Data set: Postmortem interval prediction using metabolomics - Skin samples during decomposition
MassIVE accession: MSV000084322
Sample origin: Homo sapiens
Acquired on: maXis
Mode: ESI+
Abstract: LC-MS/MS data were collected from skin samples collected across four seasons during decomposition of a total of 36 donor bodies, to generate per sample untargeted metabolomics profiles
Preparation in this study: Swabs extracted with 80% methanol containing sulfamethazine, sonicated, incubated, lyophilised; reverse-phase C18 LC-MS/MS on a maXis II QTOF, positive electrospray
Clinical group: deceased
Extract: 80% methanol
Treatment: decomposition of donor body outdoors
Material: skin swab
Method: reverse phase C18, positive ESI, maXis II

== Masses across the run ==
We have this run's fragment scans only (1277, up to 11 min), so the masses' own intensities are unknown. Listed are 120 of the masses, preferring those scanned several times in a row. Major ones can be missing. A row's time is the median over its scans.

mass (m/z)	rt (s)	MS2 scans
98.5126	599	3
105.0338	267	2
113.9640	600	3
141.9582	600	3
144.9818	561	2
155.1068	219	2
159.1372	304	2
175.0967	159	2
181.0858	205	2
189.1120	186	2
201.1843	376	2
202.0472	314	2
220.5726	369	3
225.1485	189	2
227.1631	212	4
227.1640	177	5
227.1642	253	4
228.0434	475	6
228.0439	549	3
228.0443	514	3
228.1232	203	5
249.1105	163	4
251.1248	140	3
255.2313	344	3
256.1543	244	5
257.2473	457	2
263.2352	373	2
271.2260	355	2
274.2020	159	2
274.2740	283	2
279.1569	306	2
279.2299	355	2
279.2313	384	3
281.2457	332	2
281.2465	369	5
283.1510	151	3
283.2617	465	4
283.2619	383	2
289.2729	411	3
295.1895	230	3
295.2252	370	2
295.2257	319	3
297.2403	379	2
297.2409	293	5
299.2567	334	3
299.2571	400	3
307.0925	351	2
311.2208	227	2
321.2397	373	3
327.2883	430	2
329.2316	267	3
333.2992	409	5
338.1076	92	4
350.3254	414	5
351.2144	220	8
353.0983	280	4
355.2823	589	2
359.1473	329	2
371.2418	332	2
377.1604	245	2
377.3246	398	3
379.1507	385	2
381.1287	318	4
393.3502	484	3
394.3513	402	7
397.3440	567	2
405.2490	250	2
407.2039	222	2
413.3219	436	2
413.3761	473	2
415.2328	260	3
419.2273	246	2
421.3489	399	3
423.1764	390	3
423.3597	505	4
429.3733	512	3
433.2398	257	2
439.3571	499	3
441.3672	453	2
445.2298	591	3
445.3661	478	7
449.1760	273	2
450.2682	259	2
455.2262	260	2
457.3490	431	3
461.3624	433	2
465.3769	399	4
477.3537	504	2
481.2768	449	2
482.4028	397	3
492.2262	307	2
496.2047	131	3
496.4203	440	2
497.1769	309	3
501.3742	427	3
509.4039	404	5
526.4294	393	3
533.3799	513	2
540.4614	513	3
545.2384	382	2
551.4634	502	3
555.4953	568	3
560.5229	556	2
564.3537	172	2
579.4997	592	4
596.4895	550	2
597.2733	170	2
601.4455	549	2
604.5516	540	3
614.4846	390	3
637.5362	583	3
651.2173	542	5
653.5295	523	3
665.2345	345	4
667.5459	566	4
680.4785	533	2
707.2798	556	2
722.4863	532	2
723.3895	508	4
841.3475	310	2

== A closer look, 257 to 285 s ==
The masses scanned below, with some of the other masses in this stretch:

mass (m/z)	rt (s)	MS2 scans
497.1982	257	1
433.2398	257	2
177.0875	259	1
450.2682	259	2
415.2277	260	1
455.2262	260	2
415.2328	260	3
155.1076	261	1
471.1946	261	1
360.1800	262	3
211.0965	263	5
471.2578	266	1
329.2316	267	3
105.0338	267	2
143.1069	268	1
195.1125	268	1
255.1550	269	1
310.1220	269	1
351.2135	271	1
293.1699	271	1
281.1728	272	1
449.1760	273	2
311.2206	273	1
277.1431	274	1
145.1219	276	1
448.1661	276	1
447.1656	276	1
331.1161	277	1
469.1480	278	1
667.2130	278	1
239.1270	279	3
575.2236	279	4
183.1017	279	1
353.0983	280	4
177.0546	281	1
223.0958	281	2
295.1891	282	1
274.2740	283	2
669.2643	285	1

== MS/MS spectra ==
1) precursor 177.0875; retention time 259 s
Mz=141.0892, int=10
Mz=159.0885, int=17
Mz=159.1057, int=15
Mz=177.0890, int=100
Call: Ion formula probably C9H14NaO2+. A better scan would help confirm this.

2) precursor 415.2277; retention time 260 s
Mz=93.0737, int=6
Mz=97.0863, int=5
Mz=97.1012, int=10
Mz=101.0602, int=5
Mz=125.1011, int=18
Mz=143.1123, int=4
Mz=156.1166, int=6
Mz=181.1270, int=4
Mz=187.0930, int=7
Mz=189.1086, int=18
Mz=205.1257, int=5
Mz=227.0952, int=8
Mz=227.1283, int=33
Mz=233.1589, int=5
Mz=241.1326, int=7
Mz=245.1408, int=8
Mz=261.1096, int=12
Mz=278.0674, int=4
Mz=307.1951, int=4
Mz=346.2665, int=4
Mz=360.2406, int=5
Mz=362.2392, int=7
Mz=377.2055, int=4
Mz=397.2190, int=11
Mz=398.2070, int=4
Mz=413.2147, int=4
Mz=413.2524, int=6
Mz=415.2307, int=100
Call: Neutral losses: H2O to 397.2190. The ion is C21H35O8+. Possibly formed in the source.

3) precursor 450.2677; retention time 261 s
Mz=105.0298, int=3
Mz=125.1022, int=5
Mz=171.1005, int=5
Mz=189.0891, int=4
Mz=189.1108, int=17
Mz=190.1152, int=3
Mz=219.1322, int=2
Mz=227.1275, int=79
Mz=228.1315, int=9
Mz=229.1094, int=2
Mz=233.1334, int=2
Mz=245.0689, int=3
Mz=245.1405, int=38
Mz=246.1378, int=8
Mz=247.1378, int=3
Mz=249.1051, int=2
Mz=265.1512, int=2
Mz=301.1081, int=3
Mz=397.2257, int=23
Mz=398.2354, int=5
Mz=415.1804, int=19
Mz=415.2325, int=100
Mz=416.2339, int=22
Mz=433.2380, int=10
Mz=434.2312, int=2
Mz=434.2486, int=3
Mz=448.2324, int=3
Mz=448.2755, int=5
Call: Fragment formulas: 415.2325 C21H35O8+, 397.2257 C21H33O7+, 245.1405 C12H21O5+, 227.1275 C12H19O4+. Ion formula probably C21H40NO9+.

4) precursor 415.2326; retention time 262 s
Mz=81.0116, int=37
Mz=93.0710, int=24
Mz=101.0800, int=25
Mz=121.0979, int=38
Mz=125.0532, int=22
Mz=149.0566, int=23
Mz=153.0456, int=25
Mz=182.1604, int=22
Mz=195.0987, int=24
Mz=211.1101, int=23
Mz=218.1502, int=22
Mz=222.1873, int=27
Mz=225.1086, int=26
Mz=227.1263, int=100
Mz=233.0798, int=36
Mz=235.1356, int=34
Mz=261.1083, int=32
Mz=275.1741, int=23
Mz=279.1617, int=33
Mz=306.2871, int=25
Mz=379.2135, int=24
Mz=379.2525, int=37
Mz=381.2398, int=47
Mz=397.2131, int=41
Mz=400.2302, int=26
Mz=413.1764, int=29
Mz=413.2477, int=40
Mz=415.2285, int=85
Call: Neutral losses: 2 H2O to 379.2135. Ion formula probably C21H35O8+. Another ion of the same compound would help confirm this. Much of the strong signal is not assigned to this ion.

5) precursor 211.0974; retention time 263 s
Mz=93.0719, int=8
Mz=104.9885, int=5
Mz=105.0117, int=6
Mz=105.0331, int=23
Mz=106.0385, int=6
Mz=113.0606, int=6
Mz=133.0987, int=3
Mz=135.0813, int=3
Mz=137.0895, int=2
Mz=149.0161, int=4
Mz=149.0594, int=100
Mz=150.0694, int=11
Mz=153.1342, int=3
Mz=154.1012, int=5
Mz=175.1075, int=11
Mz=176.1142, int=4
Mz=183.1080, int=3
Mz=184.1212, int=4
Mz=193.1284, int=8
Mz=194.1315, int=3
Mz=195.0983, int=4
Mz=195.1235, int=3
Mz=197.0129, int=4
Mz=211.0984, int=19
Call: Likely 2-(2-Hydroxyethoxy)ethyl benzoate, O=C(OCCOCCO)c1ccccc1 (C11H14O4, [M+H]+). Class: Benzene and substituted derivatives. A better scan would help confirm this.
Chance of each structure for C11H14O4 [M+H]+:
77% 2-(2-Hydroxyethoxy)ethyl benzoate, O=C(OCCOCCO)c1ccccc1
23% other

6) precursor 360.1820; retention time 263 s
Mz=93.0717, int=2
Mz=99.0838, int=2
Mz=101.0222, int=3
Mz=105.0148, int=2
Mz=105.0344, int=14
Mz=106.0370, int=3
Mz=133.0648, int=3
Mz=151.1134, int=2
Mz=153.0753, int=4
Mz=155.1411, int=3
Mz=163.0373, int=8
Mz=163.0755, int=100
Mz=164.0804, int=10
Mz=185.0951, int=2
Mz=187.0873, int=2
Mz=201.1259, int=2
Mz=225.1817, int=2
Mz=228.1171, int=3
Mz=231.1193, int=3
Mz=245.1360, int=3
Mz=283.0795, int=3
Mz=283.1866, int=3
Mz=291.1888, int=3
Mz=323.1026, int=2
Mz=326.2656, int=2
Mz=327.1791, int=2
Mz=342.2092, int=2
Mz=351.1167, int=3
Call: Fragments: 163.0755 C10H11O2+, 105.0344 C7H5O+. [M+NH4]+ of C20H22O5; probably Di(propylene glycol) dibenzoate, CC(COCC(C)OC(=O)c1ccccc1)OC(=O)c1ccccc1 or a near isomer. Class: Benzene and substituted derivatives.
Chance of each structure for C20H22O5 [M+NH4]+:
49% Di(propylene glycol) dibenzoate, CC(COCC(C)OC(=O)c1ccccc1)OC(=O)c1ccccc1
21% 2-(2-benzoyloxypropoxy)propyl benzoate, CC(COC(=O)c1ccccc1)OCC(C)OC(=O)c1ccccc1
11% 2-(1-benzoyloxypropan-2-yloxy)propyl benzoate, CC(COC(=O)c1ccccc1)OC(C)COC(=O)c1ccccc1
9% 3-(3-benzoyloxypropoxy)propyl benzoate, O=C(OCCCOCCCOC(=O)c1ccccc1)c1ccccc1
10% other

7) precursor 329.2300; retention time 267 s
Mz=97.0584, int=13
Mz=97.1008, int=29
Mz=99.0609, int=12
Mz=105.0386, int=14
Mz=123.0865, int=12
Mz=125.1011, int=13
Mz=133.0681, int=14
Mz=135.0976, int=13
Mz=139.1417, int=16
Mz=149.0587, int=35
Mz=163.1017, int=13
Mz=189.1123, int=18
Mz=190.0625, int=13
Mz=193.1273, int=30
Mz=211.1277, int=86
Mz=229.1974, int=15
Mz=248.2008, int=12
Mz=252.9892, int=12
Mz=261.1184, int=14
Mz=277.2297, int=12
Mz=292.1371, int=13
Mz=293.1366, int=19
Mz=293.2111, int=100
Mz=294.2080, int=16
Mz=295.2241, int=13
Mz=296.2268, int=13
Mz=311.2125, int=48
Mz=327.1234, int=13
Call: Neutral losses: 2 H2O to 293.2111. The ion is C18H33O5+. A better scan would help confirm this. Much of the strong signal is not assigned to this ion.

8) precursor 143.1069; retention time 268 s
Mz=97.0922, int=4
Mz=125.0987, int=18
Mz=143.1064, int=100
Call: The ion is C8H15O2+. A better scan would help confirm this.

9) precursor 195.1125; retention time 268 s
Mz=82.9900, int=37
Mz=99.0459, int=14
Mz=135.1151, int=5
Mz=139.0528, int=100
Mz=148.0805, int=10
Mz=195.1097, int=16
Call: Likely formula C8H19O3P ([M+H]+, ion C8H20O3P+). A better scan would help confirm this.
Chance of each structure for C8H19O3P [M+H]+:
10% dibutyl hydrogen phosphite, CCCCOP(O)OCCCC
90% other

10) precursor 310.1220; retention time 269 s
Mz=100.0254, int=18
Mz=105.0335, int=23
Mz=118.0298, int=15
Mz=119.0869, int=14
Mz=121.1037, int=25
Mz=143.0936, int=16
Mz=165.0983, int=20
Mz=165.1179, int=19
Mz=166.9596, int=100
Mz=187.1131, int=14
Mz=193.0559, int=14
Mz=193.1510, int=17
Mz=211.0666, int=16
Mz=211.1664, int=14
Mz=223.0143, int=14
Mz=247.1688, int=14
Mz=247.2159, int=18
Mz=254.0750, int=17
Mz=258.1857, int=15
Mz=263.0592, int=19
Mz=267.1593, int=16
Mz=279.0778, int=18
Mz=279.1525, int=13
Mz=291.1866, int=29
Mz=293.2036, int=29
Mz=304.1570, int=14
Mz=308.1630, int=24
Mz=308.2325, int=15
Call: Ion formula probably C12H25NO4PS+. A better scan would help confirm this.

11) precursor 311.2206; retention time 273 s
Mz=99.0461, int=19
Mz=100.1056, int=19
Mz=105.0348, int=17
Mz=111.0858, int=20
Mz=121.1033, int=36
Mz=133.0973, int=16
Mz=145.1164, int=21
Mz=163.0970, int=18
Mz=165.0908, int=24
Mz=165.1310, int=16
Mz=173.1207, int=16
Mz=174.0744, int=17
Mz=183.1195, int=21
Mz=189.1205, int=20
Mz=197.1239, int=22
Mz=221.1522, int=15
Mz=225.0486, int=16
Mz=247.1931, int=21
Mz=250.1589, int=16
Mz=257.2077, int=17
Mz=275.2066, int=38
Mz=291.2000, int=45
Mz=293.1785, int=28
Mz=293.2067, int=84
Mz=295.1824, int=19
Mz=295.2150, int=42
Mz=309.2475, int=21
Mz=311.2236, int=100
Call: Ion formula probably C18H31O4+. A better scan would help confirm this. Much of the strong signal is not assigned to this ion.

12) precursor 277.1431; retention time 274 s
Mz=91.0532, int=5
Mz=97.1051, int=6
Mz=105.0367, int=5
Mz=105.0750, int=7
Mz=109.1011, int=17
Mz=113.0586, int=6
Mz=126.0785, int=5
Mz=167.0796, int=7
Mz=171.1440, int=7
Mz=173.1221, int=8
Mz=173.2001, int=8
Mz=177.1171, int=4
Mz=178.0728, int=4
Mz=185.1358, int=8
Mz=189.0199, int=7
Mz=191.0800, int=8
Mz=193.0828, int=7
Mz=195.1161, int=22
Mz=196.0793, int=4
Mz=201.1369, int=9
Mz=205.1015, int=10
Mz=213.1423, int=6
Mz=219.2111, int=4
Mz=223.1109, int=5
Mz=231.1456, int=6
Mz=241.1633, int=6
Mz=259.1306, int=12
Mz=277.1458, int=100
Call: Neutral losses: 3 H2O to 223.1109. Ion formula probably C16H21O4+.

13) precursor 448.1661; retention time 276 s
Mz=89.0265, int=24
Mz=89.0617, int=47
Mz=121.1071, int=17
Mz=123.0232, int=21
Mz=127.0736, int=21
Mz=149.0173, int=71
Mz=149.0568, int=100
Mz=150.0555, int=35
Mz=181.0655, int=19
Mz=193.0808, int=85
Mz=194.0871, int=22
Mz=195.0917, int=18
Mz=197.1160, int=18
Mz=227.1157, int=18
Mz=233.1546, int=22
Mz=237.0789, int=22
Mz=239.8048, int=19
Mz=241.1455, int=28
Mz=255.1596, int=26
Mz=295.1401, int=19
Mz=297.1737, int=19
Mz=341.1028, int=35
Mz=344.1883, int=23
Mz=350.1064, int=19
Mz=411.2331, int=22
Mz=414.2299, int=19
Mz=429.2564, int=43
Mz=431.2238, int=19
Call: Ion formula probably C23H27O9+. What was isolated is the M+1 isotope of that ion.

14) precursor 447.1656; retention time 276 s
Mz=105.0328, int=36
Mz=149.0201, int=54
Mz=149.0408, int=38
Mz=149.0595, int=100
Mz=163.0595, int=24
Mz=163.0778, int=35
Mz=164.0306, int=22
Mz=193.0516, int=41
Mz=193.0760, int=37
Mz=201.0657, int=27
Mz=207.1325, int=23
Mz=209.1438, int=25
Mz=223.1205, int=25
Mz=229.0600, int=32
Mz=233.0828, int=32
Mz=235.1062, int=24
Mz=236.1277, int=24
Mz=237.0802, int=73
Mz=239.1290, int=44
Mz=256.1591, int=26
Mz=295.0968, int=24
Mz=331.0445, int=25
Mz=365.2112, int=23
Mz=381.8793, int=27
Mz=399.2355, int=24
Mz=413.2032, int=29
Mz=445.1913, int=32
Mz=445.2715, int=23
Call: The ion is C23H27O9+. A better scan would help confirm this. Much of the strong signal is not assigned to this ion.

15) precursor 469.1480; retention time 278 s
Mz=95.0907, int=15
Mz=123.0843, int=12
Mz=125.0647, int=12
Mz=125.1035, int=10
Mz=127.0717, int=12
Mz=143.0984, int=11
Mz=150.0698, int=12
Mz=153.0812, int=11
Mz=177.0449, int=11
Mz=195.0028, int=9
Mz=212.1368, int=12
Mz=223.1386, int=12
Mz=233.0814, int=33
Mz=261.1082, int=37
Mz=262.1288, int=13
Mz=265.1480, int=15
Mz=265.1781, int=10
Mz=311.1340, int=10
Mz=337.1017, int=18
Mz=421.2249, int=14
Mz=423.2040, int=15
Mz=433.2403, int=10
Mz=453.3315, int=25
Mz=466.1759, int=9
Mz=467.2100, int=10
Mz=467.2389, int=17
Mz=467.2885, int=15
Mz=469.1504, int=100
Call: Ion formula probably C23H26NaO9+. Another ion of the same compound would help confirm this. Much of the strong signal is not assigned to this ion.

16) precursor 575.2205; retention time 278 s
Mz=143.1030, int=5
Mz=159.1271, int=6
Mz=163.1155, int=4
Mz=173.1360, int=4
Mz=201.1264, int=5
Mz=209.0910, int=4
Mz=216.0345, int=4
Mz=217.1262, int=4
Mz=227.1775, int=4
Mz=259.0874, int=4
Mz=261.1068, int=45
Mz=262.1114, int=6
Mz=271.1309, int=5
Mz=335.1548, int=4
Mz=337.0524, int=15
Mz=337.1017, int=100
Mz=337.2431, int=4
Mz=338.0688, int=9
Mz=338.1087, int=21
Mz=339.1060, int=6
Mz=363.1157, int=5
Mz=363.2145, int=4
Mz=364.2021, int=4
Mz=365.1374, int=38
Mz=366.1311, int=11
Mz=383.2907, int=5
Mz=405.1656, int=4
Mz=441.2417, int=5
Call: Likely formula C31H36O9 ([M+Na]+, ion C31H36NaO9+). A better scan would help confirm this.

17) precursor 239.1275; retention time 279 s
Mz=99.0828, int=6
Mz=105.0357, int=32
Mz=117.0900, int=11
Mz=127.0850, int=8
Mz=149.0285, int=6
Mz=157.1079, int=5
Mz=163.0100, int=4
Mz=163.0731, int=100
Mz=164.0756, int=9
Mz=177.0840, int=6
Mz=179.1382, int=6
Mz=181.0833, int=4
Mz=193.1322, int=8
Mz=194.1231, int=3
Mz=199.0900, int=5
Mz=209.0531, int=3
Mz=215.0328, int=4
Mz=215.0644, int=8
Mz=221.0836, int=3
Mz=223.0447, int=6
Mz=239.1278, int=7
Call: The ion is C13H19O4+. A better scan would help confirm this. Much of the strong signal is not assigned to this ion.

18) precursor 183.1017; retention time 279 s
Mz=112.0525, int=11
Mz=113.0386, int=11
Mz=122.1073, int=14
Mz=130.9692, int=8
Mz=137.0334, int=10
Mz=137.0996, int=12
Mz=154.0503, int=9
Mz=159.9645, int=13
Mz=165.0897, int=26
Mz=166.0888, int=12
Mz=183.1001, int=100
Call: Peaks explained: 165.0897 C10H13O2+, 113.0386 C9H5+. Ion formula probably C10H15O3+.

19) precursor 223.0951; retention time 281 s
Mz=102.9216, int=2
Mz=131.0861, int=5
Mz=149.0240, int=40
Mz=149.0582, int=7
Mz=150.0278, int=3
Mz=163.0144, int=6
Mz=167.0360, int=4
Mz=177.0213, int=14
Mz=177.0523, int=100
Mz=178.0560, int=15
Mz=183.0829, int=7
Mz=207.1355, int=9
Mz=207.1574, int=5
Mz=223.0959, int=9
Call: Neutral losses: C2H6O to 177.0523. The ion is C12H15O4+. A better scan would help confirm this. Much of the strong signal is not assigned to this ion.

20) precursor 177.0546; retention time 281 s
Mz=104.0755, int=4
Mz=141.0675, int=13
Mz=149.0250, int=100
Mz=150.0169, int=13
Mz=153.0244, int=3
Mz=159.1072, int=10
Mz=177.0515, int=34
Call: Neutral losses: C2H4 to 149.0250. Likely Monoethyl phthalate, CCOC(=O)c1ccccc1C(=O)O (C10H10O4, [M+H-H2O]+). A better scan would help confirm this.
Chance of each structure for C10H10O4 [M+H-H2O]+:
87% Monoethyl phthalate, CCOC(=O)c1ccccc1C(=O)O
13% other

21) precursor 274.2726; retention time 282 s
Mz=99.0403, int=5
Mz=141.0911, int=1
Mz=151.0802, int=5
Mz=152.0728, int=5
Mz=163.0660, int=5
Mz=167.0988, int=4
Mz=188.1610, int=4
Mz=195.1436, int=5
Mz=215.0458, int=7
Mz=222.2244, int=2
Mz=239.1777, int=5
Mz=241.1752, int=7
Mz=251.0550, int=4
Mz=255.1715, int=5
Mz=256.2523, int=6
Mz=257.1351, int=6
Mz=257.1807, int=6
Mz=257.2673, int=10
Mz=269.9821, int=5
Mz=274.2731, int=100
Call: The ion is C16H36NO2+. A better scan would help confirm this.

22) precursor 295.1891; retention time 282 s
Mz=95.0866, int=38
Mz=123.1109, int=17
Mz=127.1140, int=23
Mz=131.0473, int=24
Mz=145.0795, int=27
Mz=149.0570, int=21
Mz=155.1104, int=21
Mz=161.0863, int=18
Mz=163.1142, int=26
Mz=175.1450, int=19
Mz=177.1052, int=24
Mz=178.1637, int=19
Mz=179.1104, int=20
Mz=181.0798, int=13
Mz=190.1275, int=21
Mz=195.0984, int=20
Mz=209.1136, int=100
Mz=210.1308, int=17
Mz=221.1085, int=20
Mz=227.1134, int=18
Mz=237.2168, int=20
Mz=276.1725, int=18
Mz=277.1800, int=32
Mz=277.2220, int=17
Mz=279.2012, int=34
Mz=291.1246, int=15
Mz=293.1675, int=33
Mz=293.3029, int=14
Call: Neutral losses: H2O to 277.1800. By mass alone: 95.0866 C7H11+. No formula scored well. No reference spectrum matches.

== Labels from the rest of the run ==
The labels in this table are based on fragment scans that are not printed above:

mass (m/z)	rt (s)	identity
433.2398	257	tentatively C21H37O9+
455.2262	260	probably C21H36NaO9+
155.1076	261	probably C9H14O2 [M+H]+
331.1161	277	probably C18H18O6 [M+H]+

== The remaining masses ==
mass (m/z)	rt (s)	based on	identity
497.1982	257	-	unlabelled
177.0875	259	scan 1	tentatively C9H14NaO2+
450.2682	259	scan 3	tentatively C21H40NO9+
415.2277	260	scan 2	probably C21H35O8+
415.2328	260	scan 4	tentatively C21H35O8+ (the spectrum may be mixed)
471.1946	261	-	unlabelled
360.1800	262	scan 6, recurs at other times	likely Di(propylene glycol) dibenzoate or an isomer, C20H22O5 [M+NH4]+, usually a lab contaminant (perhaps background, or a peak's tail)
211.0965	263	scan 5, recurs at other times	likely 2-(2-Hydroxyethoxy)ethyl benzoate, C11H14O4 [M+H]+, usually a lab contaminant (perhaps background, or a peak's tail)
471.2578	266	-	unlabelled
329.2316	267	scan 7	probably C18H33O5+ (the spectrum may be mixed)
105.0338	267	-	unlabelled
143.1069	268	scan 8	probably C8H15O2+
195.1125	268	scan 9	probably C8H19O3P [M+H]+
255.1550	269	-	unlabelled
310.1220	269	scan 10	tentatively C12H25NO4PS+
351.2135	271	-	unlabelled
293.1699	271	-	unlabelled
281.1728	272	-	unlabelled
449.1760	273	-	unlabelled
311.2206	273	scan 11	tentatively C18H31O4+ (the spectrum may be mixed)
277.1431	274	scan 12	tentatively C16H21O4+
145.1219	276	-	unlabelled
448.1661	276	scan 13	perhaps an isotope peak of C23H27O9+
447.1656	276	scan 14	probably C23H27O9+ (the spectrum may be mixed)
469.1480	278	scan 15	tentatively C23H26NaO9+ (the spectrum may be mixed)
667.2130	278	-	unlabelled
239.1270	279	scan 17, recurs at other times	probably C13H19O4+ (the spectrum may be mixed) (perhaps background, or a peak's tail)
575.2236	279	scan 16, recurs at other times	probably C31H36O9 [M+Na]+ (perhaps background, or a peak's tail)
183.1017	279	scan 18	tentatively C10H15O3+
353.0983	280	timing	probably [M+Na]+ of the molecule that gives 331.1161 (C18H18O6)
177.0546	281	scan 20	likely Monoethyl phthalate, C10H10O4 [M+H-H2O]+, usually a lab contaminant
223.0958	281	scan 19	probably C12H15O4+ (the spectrum may be mixed)
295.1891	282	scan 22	unlabelled
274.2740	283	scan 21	probably C16H36NO2+
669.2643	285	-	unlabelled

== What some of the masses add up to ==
- At 277 s, 2 masses probably come from one molecule, C18H18O6: 331.1161 [M+H]+ and 353.0983 [M+Na]+.